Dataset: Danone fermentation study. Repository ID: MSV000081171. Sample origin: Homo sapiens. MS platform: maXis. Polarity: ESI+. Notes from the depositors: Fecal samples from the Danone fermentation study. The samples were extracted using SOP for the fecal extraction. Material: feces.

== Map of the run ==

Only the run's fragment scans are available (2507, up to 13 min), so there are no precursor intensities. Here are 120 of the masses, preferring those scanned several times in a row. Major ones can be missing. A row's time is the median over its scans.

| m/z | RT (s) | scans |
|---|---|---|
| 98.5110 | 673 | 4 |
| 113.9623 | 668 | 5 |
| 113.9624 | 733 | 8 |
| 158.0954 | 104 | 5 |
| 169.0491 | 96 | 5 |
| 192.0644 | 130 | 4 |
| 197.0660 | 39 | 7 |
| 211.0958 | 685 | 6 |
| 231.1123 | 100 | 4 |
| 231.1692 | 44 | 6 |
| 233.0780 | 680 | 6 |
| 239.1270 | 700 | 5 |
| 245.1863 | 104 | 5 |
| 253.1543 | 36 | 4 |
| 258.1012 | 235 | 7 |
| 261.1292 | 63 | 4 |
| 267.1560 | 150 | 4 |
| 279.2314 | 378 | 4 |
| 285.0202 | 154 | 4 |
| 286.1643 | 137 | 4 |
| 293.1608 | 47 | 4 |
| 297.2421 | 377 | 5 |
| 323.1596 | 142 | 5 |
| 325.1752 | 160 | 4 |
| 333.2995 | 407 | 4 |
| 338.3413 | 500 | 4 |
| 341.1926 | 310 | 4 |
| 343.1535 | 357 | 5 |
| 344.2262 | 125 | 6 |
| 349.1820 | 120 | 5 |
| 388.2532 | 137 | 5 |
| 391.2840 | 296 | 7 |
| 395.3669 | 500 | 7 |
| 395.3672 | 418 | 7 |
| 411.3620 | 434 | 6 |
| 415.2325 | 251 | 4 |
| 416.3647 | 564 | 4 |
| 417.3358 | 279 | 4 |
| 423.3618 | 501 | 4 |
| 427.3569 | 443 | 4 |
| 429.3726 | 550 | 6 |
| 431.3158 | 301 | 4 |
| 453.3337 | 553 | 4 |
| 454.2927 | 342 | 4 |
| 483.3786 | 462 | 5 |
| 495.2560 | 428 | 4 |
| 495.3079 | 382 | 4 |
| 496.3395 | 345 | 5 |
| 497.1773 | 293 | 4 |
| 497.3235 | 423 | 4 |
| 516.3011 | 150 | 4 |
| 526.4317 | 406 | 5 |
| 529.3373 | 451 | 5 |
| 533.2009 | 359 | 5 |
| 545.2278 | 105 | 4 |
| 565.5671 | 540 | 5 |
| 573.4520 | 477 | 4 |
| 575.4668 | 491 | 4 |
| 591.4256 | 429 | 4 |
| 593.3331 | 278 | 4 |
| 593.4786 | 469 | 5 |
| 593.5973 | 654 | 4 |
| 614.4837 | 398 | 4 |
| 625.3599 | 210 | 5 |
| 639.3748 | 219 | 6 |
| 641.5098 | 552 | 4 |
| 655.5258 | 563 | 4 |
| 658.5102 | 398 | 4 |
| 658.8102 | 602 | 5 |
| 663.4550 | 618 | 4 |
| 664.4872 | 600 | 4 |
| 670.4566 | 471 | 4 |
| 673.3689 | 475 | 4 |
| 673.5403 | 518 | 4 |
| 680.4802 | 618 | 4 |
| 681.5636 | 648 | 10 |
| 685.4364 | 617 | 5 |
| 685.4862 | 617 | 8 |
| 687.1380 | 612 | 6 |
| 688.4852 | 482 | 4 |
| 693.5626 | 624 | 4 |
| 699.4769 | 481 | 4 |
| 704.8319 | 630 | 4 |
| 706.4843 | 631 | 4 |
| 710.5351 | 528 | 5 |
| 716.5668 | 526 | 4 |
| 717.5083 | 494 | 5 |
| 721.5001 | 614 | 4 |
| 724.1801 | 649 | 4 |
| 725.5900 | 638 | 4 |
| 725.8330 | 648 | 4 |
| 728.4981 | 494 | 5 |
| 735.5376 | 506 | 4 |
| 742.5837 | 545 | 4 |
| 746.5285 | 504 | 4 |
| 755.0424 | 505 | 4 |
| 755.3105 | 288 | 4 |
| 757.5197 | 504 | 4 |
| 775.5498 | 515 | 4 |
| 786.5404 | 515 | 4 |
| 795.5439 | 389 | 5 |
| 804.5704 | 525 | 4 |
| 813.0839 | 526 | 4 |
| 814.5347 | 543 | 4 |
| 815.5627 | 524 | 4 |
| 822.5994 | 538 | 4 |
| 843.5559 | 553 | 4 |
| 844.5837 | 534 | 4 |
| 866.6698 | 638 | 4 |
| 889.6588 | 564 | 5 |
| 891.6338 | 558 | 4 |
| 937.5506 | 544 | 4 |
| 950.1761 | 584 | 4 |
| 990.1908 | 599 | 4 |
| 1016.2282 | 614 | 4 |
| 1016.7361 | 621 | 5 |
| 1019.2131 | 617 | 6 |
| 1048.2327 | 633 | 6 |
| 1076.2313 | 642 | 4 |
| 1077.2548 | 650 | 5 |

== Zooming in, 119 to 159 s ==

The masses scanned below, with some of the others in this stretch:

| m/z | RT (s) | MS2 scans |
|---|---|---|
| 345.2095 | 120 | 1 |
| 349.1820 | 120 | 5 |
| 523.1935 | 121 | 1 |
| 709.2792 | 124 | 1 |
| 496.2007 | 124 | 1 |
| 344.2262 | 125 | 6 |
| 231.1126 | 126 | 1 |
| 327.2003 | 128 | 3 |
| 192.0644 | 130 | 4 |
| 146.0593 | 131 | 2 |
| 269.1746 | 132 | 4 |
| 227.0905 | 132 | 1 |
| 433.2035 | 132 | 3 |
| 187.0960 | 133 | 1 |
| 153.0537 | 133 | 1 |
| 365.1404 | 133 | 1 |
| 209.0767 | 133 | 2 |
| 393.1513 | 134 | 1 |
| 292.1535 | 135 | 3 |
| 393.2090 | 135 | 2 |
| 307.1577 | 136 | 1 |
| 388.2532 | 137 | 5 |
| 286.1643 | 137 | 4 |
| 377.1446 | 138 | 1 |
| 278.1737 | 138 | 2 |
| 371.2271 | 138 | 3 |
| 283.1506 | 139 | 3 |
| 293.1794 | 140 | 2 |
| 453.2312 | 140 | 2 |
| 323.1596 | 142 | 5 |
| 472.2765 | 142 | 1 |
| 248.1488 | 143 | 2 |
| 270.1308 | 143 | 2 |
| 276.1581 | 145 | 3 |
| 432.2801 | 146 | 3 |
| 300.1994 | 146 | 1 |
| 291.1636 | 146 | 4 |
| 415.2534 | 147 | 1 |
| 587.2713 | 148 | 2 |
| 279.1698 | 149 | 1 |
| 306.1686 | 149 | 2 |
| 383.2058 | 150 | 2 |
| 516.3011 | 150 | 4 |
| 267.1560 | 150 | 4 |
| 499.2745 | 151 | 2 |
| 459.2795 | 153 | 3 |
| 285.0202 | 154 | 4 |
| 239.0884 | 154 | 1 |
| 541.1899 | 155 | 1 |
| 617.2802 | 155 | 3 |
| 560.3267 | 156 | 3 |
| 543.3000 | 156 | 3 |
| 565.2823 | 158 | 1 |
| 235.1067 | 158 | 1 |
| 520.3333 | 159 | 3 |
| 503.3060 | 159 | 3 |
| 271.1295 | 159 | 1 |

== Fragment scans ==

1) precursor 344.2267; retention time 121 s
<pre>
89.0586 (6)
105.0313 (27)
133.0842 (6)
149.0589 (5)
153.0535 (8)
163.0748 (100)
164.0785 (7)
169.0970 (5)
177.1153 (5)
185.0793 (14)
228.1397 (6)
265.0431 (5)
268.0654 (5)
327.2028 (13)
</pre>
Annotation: [M+NH4]+ of C14H30O8; best candidate, uncertain: heptaethylene glycol, OCCOCCOCCOCCOCCOCCOCCO. A better scan would help confirm this. Estimated probability 0.52.
Peak formulas, by exact mass:
  89.0586: C4H9O2+
  149.0589: C9H9O2+
  153.0535: C8H9O3+
  163.0748: C10H11O2+
  185.0793: C9H13O4+
Possible structures for C14H30O8 [M+NH4]+ (probability):
  heptaethylene glycol, OCCOCCOCCOCCOCCOCCOCCO (52%)
  something else (48%)

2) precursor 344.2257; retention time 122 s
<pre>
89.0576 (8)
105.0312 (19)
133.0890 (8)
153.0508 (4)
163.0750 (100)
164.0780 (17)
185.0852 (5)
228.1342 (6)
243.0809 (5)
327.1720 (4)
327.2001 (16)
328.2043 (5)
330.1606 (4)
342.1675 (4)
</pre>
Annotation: [M+NH4]+ of C14H30O8; probably heptaethylene glycol, OCCOCCOCCOCCOCCOCCOCCO or a near isomer. A better scan would help confirm this. Estimated probability 0.76.
Peak formulas, by exact mass:
  163.0750: C10H11O2+
  327.2001: C14H31O8+
Possible structures for C14H30O8 [M+NH4]+ (probability):
  heptaethylene glycol, OCCOCCOCCOCCOCCOCCOCCO (40%)
  something else (60%)

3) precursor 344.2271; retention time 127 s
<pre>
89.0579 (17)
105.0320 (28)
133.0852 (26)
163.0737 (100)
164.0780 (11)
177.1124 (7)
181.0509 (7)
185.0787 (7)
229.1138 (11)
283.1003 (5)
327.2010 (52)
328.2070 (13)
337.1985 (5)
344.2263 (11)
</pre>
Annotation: [M+NH4]+ of C14H30O8; best candidate, uncertain: heptaethylene glycol, OCCOCCOCCOCCOCCOCCOCCO. A better scan would help confirm this. Estimated probability 0.52.
Peak formulas, by exact mass:
  105.0320: C7H5O+
  133.0852: C6H13O3+
  163.0737: C10H11O2+
  327.2010: C14H31O8+
  344.2263: precursor
Possible structures for C14H30O8 [M+NH4]+ (probability):
  heptaethylene glycol, OCCOCCOCCOCCOCCOCCOCCO (52%)
  something else (48%)

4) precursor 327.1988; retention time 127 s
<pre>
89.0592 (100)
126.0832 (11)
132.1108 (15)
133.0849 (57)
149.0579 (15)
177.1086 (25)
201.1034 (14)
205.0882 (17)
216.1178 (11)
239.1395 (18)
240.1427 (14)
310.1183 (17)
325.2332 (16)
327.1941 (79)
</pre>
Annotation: Comes out with scan 2, and together they fit one molecule, C14H30O8, as [M+NH4]+ there and [M+H]+ here. Going by this scan only: Low-mass fragments fit 89.0592 C4H9O2+.

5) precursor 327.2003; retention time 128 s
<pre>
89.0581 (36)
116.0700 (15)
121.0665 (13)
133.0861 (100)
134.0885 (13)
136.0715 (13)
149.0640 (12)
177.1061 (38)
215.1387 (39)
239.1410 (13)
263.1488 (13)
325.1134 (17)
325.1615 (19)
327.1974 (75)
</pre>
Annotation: Elutes with scan 2, and together they fit one molecule, C14H30O8, as [M+NH4]+ there and [M+H]+ here. From this scan alone: Low-mass fragments fit 133.0861 C6H13O3+, 116.0700 C5H10NO2+.

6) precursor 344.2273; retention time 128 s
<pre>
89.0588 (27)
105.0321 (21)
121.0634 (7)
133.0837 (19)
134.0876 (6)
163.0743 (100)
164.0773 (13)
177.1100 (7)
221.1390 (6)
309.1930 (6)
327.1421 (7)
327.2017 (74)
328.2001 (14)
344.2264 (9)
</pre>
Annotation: [M+NH4]+ of C14H30O8; best candidate, uncertain: heptaethylene glycol, OCCOCCOCCOCCOCCOCCOCCO. A better scan would help confirm this. Estimated probability 0.52.
Peak formulas, by exact mass:
  89.0588: C4H9O2+
  105.0321: C7H5O+
  121.0634: C8H9O+
  163.0743: C10H11O2+
  344.2264: precursor
Possible structures for C14H30O8 [M+NH4]+ (probability):
  heptaethylene glycol, OCCOCCOCCOCCOCCOCCOCCO (52%)
  something else (48%)

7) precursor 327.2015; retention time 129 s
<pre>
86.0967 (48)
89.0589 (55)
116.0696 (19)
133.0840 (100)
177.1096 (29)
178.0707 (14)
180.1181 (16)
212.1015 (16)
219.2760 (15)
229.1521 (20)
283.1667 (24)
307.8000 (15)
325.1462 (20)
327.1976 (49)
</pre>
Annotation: Elutes with scan 2, and the two masses fit one molecule, C14H30O8, as [M+NH4]+ there and [M+H]+ here. Without that clue: Low-mass fragments fit 116.0696 C5H10NO2+, 89.0589 C4H9O2+, 86.0967 C5H12N+. Tentative formulas, best first: C15H27N4O4+, score 0.09.

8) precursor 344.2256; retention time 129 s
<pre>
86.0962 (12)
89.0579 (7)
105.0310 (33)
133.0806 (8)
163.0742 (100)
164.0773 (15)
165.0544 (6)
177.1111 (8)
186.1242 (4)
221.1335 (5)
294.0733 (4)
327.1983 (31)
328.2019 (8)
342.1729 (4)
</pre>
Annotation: [M+NH4]+ of C14H30O8; best candidate, uncertain: heptaethylene glycol, OCCOCCOCCOCCOCCOCCOCCO. A better scan would help confirm this. Estimated probability 0.51.
Peak formulas, by exact mass:
  163.0742: C10H11O2+
  165.0544: C9H9O3+
  177.1111: C8H17O4+
  327.1983: C14H31O8+
Possible structures for C14H30O8 [M+NH4]+ (probability):
  heptaethylene glycol, OCCOCCOCCOCCOCCOCCOCCO (51%)
  something else (49%)

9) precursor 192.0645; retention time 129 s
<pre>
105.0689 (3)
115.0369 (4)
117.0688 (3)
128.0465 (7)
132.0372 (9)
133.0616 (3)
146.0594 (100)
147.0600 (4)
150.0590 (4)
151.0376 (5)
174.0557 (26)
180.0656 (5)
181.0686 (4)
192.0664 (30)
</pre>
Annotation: [M+H]+ of C10H9NO3; best candidate, uncertain: (2-oxo-2,3-dihydro-1H-indol-3-yl)acetic acid, O=C(O)CC1C(O)=Nc2ccccc21. A better scan would help confirm this. Estimated probability 0.55.
Peak formulas, by exact mass:
  146.0594: C9H8NO+
  151.0376: C8H7O3+
  192.0664: precursor
Possible structures for C10H9NO3 [M+H]+ (probability):
  (2-oxo-2,3-dihydro-1H-indol-3-yl)acetic acid, O=C(O)CC1C(O)=Nc2ccccc21 (55%)
  5-hydroxyindole-3-acetic acid, O=C(O)Cc1c[nH]c2ccc(O)cc12 (4%)
  something else (41%)

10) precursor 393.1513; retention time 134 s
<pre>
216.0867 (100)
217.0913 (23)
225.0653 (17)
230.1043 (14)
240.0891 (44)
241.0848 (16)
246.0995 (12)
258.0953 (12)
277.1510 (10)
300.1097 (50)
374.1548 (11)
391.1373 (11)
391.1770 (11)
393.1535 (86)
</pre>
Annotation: Ion C16H21N6O6+, likely [M+H]+ of C16H20N6O6; structure open. Estimated probability 0.75.
Peak formulas, by exact mass:
  216.0867: C10H10N5O+
  225.0653: C13H9N2O2+
  230.1043: C13H14N2O2+•
  240.0891: C14H12N2O2+•
  246.0995: C13H14N2O3+•
  258.0953: C11H16NO6+
  277.1510: C13H19N5O2+•
  393.1535: precursor
Possible structures for C16H20N6O6 [M+H]+ (probability):
  COC(=O)NC(C(=O)OC)C(O)Cc1c(C)nc2n(C)c3nc[nH]c3c(=O)n12 (38%)
  something else (62%)

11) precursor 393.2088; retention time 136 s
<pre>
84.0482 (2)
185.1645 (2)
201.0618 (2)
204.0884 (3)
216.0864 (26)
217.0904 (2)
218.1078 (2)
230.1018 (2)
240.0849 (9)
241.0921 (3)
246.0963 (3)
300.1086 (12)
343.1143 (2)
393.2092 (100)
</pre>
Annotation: Ion formula C16H34NaO9+; adduct and structure open. Another ion of the same compound would help confirm this.

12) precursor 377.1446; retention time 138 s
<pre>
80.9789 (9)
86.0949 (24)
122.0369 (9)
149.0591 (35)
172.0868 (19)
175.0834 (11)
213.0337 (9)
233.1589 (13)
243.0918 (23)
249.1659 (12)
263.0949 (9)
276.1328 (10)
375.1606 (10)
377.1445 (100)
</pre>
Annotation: [M+H]+ of C17H20N4O6; best candidate, uncertain: Riboflavin, Cc1cc2nc3c(=O)[nH]c(=O)nc-3n(CC(O)C(O)C(O)CO)c2cc1C.

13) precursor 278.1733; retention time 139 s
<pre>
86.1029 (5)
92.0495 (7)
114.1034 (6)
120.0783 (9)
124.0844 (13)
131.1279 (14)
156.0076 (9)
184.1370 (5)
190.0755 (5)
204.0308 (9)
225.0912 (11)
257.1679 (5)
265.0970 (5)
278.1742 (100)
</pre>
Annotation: Ion formula probably C16H24NO3+. A better scan would help confirm this.

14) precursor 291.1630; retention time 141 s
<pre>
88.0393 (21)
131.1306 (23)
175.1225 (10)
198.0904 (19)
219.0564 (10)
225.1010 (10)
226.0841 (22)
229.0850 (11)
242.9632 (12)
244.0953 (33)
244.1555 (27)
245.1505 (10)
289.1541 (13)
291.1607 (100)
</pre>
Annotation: Ion formula probably C13H24NO6+. What was isolated is the M+1 isotope of that ion.

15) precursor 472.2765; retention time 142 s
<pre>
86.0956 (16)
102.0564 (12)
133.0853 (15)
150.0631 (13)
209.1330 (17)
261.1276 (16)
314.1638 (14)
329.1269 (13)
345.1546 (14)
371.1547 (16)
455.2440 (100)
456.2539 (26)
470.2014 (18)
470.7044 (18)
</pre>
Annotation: Low-mass fragments fit 133.0853 C6H13O3+, 86.0956 C5H12N+.

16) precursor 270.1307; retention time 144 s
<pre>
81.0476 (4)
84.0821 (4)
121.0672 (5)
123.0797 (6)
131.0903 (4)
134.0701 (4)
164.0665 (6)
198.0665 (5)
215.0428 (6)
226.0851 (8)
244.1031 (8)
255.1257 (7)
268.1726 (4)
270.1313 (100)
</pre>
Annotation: Ion formula C11H21NNaO5+; adduct and structure open. Another ion of the same compound would help confirm this.

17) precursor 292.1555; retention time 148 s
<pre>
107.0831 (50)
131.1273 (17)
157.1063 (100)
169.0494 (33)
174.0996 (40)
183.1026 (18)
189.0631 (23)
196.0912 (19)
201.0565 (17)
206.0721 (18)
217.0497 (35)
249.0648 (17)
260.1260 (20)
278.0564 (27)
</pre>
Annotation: Ion formula probably C16H22NO4+. A better scan would help confirm this.

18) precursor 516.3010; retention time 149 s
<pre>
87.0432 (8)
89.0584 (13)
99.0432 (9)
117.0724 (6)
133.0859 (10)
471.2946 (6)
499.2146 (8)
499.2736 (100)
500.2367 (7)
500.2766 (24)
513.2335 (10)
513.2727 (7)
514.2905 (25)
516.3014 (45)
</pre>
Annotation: Ion C22H46NO12+, likely [M+NH4]+ of C22H42O12; structure open. A better scan would help confirm this. Estimated probability 0.77.
Peak formulas, by exact mass:
  87.0432: C4H7O2+
  89.0584: C4H9O2+
  99.0432: C5H7O2+
  133.0859: C6H13O3+
  499.2736: C22H43O12+
  516.3014: precursor
Possible structures for C22H42O12 [M+NH4]+ (probability):
  OCCOCCOCCOCCOC1COC2C(OCCOCCOCCOCCO)COC12 (33%)
  O=C(CCCCC(=O)OCCOCCOCCOCCO)OCCOCCOCCOCCO (5%)
  something else (62%)

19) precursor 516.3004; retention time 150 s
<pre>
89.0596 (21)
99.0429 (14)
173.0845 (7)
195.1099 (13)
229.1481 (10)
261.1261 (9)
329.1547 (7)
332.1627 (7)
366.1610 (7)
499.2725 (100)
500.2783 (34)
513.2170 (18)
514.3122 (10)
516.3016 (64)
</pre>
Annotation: Ion C22H46NO12+, likely [M+NH4]+ of C22H42O12; structure open. A better scan would help confirm this. Estimated probability 0.77.
Peak formulas, by exact mass:
  89.0596: C4H9O2+
  99.0429: C5H7O2+
  261.1261: C19H17O+
  499.2725: C22H43O12+
  516.3016: precursor
Possible structures for C22H42O12 [M+NH4]+ (probability):
  OCCOCCOCCOCCOC1COC2C(OCCOCCOCCOCCO)COC12 (33%)
  O=C(CCCCC(=O)OCCOCCOCCOCCO)OCCOCCOCCOCCO (5%)
  something else (62%)

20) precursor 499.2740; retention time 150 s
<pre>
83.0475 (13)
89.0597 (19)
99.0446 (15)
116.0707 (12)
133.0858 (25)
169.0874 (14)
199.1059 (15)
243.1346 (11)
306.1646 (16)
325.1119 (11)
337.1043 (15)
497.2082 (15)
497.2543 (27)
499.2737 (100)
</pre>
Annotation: Appears at about the same time as scan 18, and together they fit one molecule, C22H42O12, as [M+NH4]+ there and [M+H]+ here. The ion is then C22H43O12+.

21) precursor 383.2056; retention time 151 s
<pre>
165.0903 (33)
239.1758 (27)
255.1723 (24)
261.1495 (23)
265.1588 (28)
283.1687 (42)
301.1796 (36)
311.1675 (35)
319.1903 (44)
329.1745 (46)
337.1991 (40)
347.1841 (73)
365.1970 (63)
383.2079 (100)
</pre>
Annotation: Precursor loses 2 H2O to 347.1841, CH2O2 to 337.1991.

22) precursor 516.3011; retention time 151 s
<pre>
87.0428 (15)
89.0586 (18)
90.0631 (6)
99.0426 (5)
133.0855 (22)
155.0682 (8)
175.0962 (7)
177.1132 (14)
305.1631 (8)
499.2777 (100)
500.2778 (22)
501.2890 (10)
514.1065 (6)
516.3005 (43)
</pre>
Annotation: Ion C22H46NO12+, likely [M+NH4]+ of C22H42O12; structure open.

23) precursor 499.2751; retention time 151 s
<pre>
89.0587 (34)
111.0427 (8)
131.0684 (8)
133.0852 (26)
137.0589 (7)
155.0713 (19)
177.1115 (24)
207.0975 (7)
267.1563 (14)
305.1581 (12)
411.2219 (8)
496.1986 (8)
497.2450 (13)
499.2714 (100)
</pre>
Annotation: Elutes with scan 18, and together they fit one molecule, C22H42O12, as [M+NH4]+ there and [M+H]+ here. So this ion is probably C22H43O12+.
Peak formulas, by exact mass:
  89.0587: C4H9O2+
  111.0427: C6H7O2+
  133.0852: C6H13O3+
  137.0589: C8H9O2+
  177.1115: C8H17O4+
  267.1563: C15H23O4+
  305.1581: C14H25O7+
  411.2219: C18H35O10+
  499.2714: precursor
Possible structures for C22H42O12 [M+H]+ (probability):
  O=C(CCCCC(=O)OCCOCCOCCOCCO)OCCOCCOCCOCCO (14%)
  O=C(O)CCCCC(=O)OCCOCCOCCOCCOCCOCCOCCOCCO (6%)
  CC(=O)OCCOCCOCCOCCOCCOCCOCCOCCOCCOC(C)=O (5%)
  COC(=O)CCOCCOCCOCCOCCOCCOCCOCCOCCOC(C)=O (3%)
  something else (72%)

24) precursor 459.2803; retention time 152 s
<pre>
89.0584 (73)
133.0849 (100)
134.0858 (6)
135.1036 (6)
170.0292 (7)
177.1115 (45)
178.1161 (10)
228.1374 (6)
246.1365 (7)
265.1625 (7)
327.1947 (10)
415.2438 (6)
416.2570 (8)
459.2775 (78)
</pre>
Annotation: Likely decaethylene glycol, OCCOCCOCCOCCOCCOCCOCCOCCOCCOCCO (C20H42O11, [M+H]+). Estimated probability 0.80. Likely class: Organooxygen compounds.
Peak formulas, by exact mass:
  89.0584: C4H9O2+ (piece *CCOCCO)
  133.0849: C6H13O3+ (piece *CCOCCOCCO)
  177.1115: C8H17O4+ (piece *CCOCCOCCOCCO)
  265.1625: C12H25O6+ (piece *CCOCCOCCOCCOCCOCCO)
  459.2775: precursor
Possible structures for C20H42O11 [M+H]+ (probability):
  decaethylene glycol, OCCOCCOCCOCCOCCOCCOCCOCCOCCOCCO (80%)
  something else (20%)

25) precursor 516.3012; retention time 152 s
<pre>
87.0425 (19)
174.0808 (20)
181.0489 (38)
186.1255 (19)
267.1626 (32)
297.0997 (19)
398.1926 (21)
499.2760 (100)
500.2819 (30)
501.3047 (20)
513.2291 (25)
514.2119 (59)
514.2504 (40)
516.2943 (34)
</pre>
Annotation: Ion formula probably C22H46NO12+. A better scan would help confirm this.

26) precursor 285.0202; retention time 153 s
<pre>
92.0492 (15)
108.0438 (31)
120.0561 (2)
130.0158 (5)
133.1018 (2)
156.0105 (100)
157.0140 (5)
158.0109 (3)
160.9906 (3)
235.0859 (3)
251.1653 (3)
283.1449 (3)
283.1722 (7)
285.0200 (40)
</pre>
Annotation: Likely Sulfachloropyridazine, Nc1ccc(S(=O)(=O)Nc2ccc(Cl)nn2)cc1 (C10H9ClN4O2S, [M+H]+). Estimated probability 0.88.
Peak formulas, by exact mass:
  92.0492: C6H6N+ (piece *c1ccc(N)cc1)
  108.0438: C6H6NO+
  130.0158: C4H5ClN3+ (piece *Nc1ccc(Cl)nn1)
  156.0105: C6H6NO2S+ (piece *S(=O)(=O)c1ccc(N)cc1)
  285.0200: precursor
Possible structures for C10H9ClN4O2S [M+H]+ (probability):
  Sulfachloropyridazine, Nc1ccc(S(=O)(=O)Nc2ccc(Cl)nn2)cc1 (88%)
  Sulfaclozine, Nc1ccc(S(=O)(=O)Nc2cncc(Cl)n2)cc1 (4%)
  something else (8%)

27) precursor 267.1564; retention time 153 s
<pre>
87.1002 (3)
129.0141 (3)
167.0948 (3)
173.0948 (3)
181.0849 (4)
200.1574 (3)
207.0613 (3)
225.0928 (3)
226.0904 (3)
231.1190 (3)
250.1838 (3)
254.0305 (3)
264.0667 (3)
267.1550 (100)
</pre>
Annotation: Ion formula C13H24NaO4+; adduct and structure open. A better scan would help confirm this.

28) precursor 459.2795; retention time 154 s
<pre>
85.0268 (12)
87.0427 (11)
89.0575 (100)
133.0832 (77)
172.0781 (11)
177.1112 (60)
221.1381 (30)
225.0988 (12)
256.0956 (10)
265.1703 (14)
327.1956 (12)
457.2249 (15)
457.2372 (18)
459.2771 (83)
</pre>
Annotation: Ion formula C20H43O11+; adduct and structure open.

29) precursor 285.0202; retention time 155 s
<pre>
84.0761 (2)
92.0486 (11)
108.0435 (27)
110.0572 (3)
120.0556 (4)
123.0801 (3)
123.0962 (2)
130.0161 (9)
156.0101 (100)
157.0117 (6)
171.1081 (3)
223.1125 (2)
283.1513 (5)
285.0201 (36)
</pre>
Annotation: Likely Sulfachloropyridazine, Nc1ccc(S(=O)(=O)Nc2ccc(Cl)nn2)cc1 (C10H9ClN4O2S, [M+H]+). Estimated probability 0.74. Likely class: Benzene and substituted derivatives. A better scan would help confirm this.
Peak formulas, by exact mass:
  92.0486: C6H6N+ (piece *c1ccc(N)cc1)
  108.0435: C6H6NO+
  130.0161: C4H5ClN3+ (piece *Nc1ccc(Cl)nn1)
  156.0101: C6H6NO2S+ (piece *S(=O)(=O)c1ccc(N)cc1)
  285.0201: precursor
Possible structures for C10H9ClN4O2S [M+H]+ (probability):
  Sulfachloropyridazine, Nc1ccc(S(=O)(=O)Nc2ccc(Cl)nn2)cc1 (74%)
  Sulfaclozine, Nc1ccc(S(=O)(=O)Nc2cncc(Cl)n2)cc1 (14%)
  something else (12%)

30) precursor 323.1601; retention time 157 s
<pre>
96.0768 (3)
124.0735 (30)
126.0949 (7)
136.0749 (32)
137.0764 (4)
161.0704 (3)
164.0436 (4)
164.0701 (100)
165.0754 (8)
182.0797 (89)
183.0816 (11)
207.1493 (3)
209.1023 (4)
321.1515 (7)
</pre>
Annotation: Ion C16H23N2O5+, likely [M+H]+ of C16H22N2O5; structure open. A better scan would help confirm this. Estimated probability 0.70.
Peak formulas, by exact mass:
  136.0749: C8H10NO+
  164.0701: C9H10NO2+
  182.0797: C9H12NO3+

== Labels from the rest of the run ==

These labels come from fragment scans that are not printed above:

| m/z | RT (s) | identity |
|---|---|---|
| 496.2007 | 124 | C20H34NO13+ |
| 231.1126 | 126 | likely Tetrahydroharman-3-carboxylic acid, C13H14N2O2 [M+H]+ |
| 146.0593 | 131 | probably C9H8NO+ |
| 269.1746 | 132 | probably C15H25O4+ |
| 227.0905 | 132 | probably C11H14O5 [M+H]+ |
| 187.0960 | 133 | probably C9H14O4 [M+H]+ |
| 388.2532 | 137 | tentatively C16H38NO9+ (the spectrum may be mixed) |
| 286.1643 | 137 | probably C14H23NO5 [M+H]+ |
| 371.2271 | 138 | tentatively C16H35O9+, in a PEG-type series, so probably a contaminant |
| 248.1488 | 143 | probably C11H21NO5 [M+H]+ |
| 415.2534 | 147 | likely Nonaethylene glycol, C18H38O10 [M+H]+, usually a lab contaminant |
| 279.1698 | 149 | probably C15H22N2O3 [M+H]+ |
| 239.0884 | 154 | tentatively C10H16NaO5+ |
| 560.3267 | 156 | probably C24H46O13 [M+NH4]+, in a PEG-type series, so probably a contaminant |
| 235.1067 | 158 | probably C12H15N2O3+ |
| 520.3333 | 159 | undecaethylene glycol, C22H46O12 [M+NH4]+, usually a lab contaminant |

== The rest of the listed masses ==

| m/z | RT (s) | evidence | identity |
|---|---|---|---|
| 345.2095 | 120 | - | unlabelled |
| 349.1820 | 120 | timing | probably [M+Na]+ of the molecule that gives 344.2262 (likely heptaethylene glycol or an isomer), usually a lab contaminant |
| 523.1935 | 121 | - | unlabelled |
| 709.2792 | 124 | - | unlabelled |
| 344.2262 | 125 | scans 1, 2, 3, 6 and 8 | likely heptaethylene glycol or an isomer, C14H30O8 [M+NH4]+, usually a lab contaminant |
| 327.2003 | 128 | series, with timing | probably [M+H]+ of the molecule that gives 344.2262 (likely heptaethylene glycol or an isomer), usually a lab contaminant |
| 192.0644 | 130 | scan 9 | tentatively (2-oxo-2,3-dihydro-1H-indol-3-yl)acetic acid, C10H9NO3 [M+H]+ |
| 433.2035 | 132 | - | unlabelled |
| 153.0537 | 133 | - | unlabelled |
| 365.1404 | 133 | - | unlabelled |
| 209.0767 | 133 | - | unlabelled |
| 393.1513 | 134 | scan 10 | probably C16H20N6O6 [M+H]+ |
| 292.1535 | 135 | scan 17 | tentatively C16H22NO4+ |
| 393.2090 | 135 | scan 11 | probably C16H34NaO9+ |
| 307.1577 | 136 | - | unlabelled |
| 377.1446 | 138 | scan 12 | tentatively Riboflavin, C17H20N4O6 [M+H]+ |
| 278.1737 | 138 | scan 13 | tentatively C16H24NO3+ |
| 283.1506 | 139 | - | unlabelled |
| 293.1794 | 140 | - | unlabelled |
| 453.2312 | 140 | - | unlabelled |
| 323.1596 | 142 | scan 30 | probably C16H22N2O5 [M+H]+ |
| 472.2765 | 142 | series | probably a PEG-type polymer or detergent, one of a series with steps of C2H4O |
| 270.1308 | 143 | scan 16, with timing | probably [M+Na]+ of the molecule that gives 248.1488 (C11H21NO5) |
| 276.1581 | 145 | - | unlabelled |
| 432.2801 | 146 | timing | probably [M+NH4]+ of the molecule that gives 415.2534 (likely Nonaethylene glycol), usually a lab contaminant |
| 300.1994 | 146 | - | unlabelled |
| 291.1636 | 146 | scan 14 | perhaps an isotope peak of C13H24NO6+ |
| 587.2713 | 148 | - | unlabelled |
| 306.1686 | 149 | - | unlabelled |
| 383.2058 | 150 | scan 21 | unlabelled |
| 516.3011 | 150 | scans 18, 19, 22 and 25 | probably C22H42O12 [M+NH4]+, in a PEG-type series, so probably a contaminant |
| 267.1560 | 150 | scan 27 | probably C13H24NaO4+ |
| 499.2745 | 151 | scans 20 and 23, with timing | probably [M+H]+ of the molecule that gives 516.3011 (C22H42O12), in a PEG-type series, so probably a contaminant |
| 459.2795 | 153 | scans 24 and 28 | likely decaethylene glycol, C20H42O11 [M+H]+, usually a lab contaminant |
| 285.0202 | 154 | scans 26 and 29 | likely Sulfachloropyridazine, C10H9ClN4O2S [M+H]+, often an added standard |
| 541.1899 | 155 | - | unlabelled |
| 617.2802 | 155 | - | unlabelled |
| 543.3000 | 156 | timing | probably [M+H]+ of the molecule that gives 560.3267 (C24H46O13), in a PEG-type series, so probably a contaminant |
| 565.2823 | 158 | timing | probably [M+Na]+ of the molecule that gives 560.3267 (C24H46O13), in a PEG-type series, so probably a contaminant |
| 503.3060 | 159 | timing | probably [M+H]+ of the molecule that gives 520.3333 (undecaethylene glycol), usually a lab contaminant |
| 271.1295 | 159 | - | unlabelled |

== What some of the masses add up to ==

- At 125 s, 3 masses probably come from one molecule, likely heptaethylene glycol or an isomer (C14H30O8), usually a lab contaminant: 344.2262 [M+NH4]+, 327.2003 [M+H]+ and 349.1820 [M+Na]+.
- At 143 s, 2 masses probably come from one molecule, C11H21NO5: 248.1488 [M+H]+ and 270.1308 [M+Na]+.
- At 147 s, 2 masses probably come from one molecule, likely Nonaethylene glycol (C18H38O10), usually a lab contaminant: 415.2534 [M+H]+ and 432.2801 [M+NH4]+.
- At 150 s, 2 masses probably come from one molecule, C22H42O12, in a PEG-type series, so probably a contaminant: 516.3011 [M+NH4]+ and 499.2745 [M+H]+.
- At 156 s, 3 masses probably come from one molecule, C24H46O13, in a PEG-type series, so probably a contaminant: 560.3267 [M+NH4]+, 543.3000 [M+H]+ and 565.2823 [M+Na]+.
- At 159 s, 2 masses probably come from one molecule, undecaethylene glycol (C22H46O12), usually a lab contaminant: 520.3333 [M+NH4]+ and 503.3060 [M+H]+.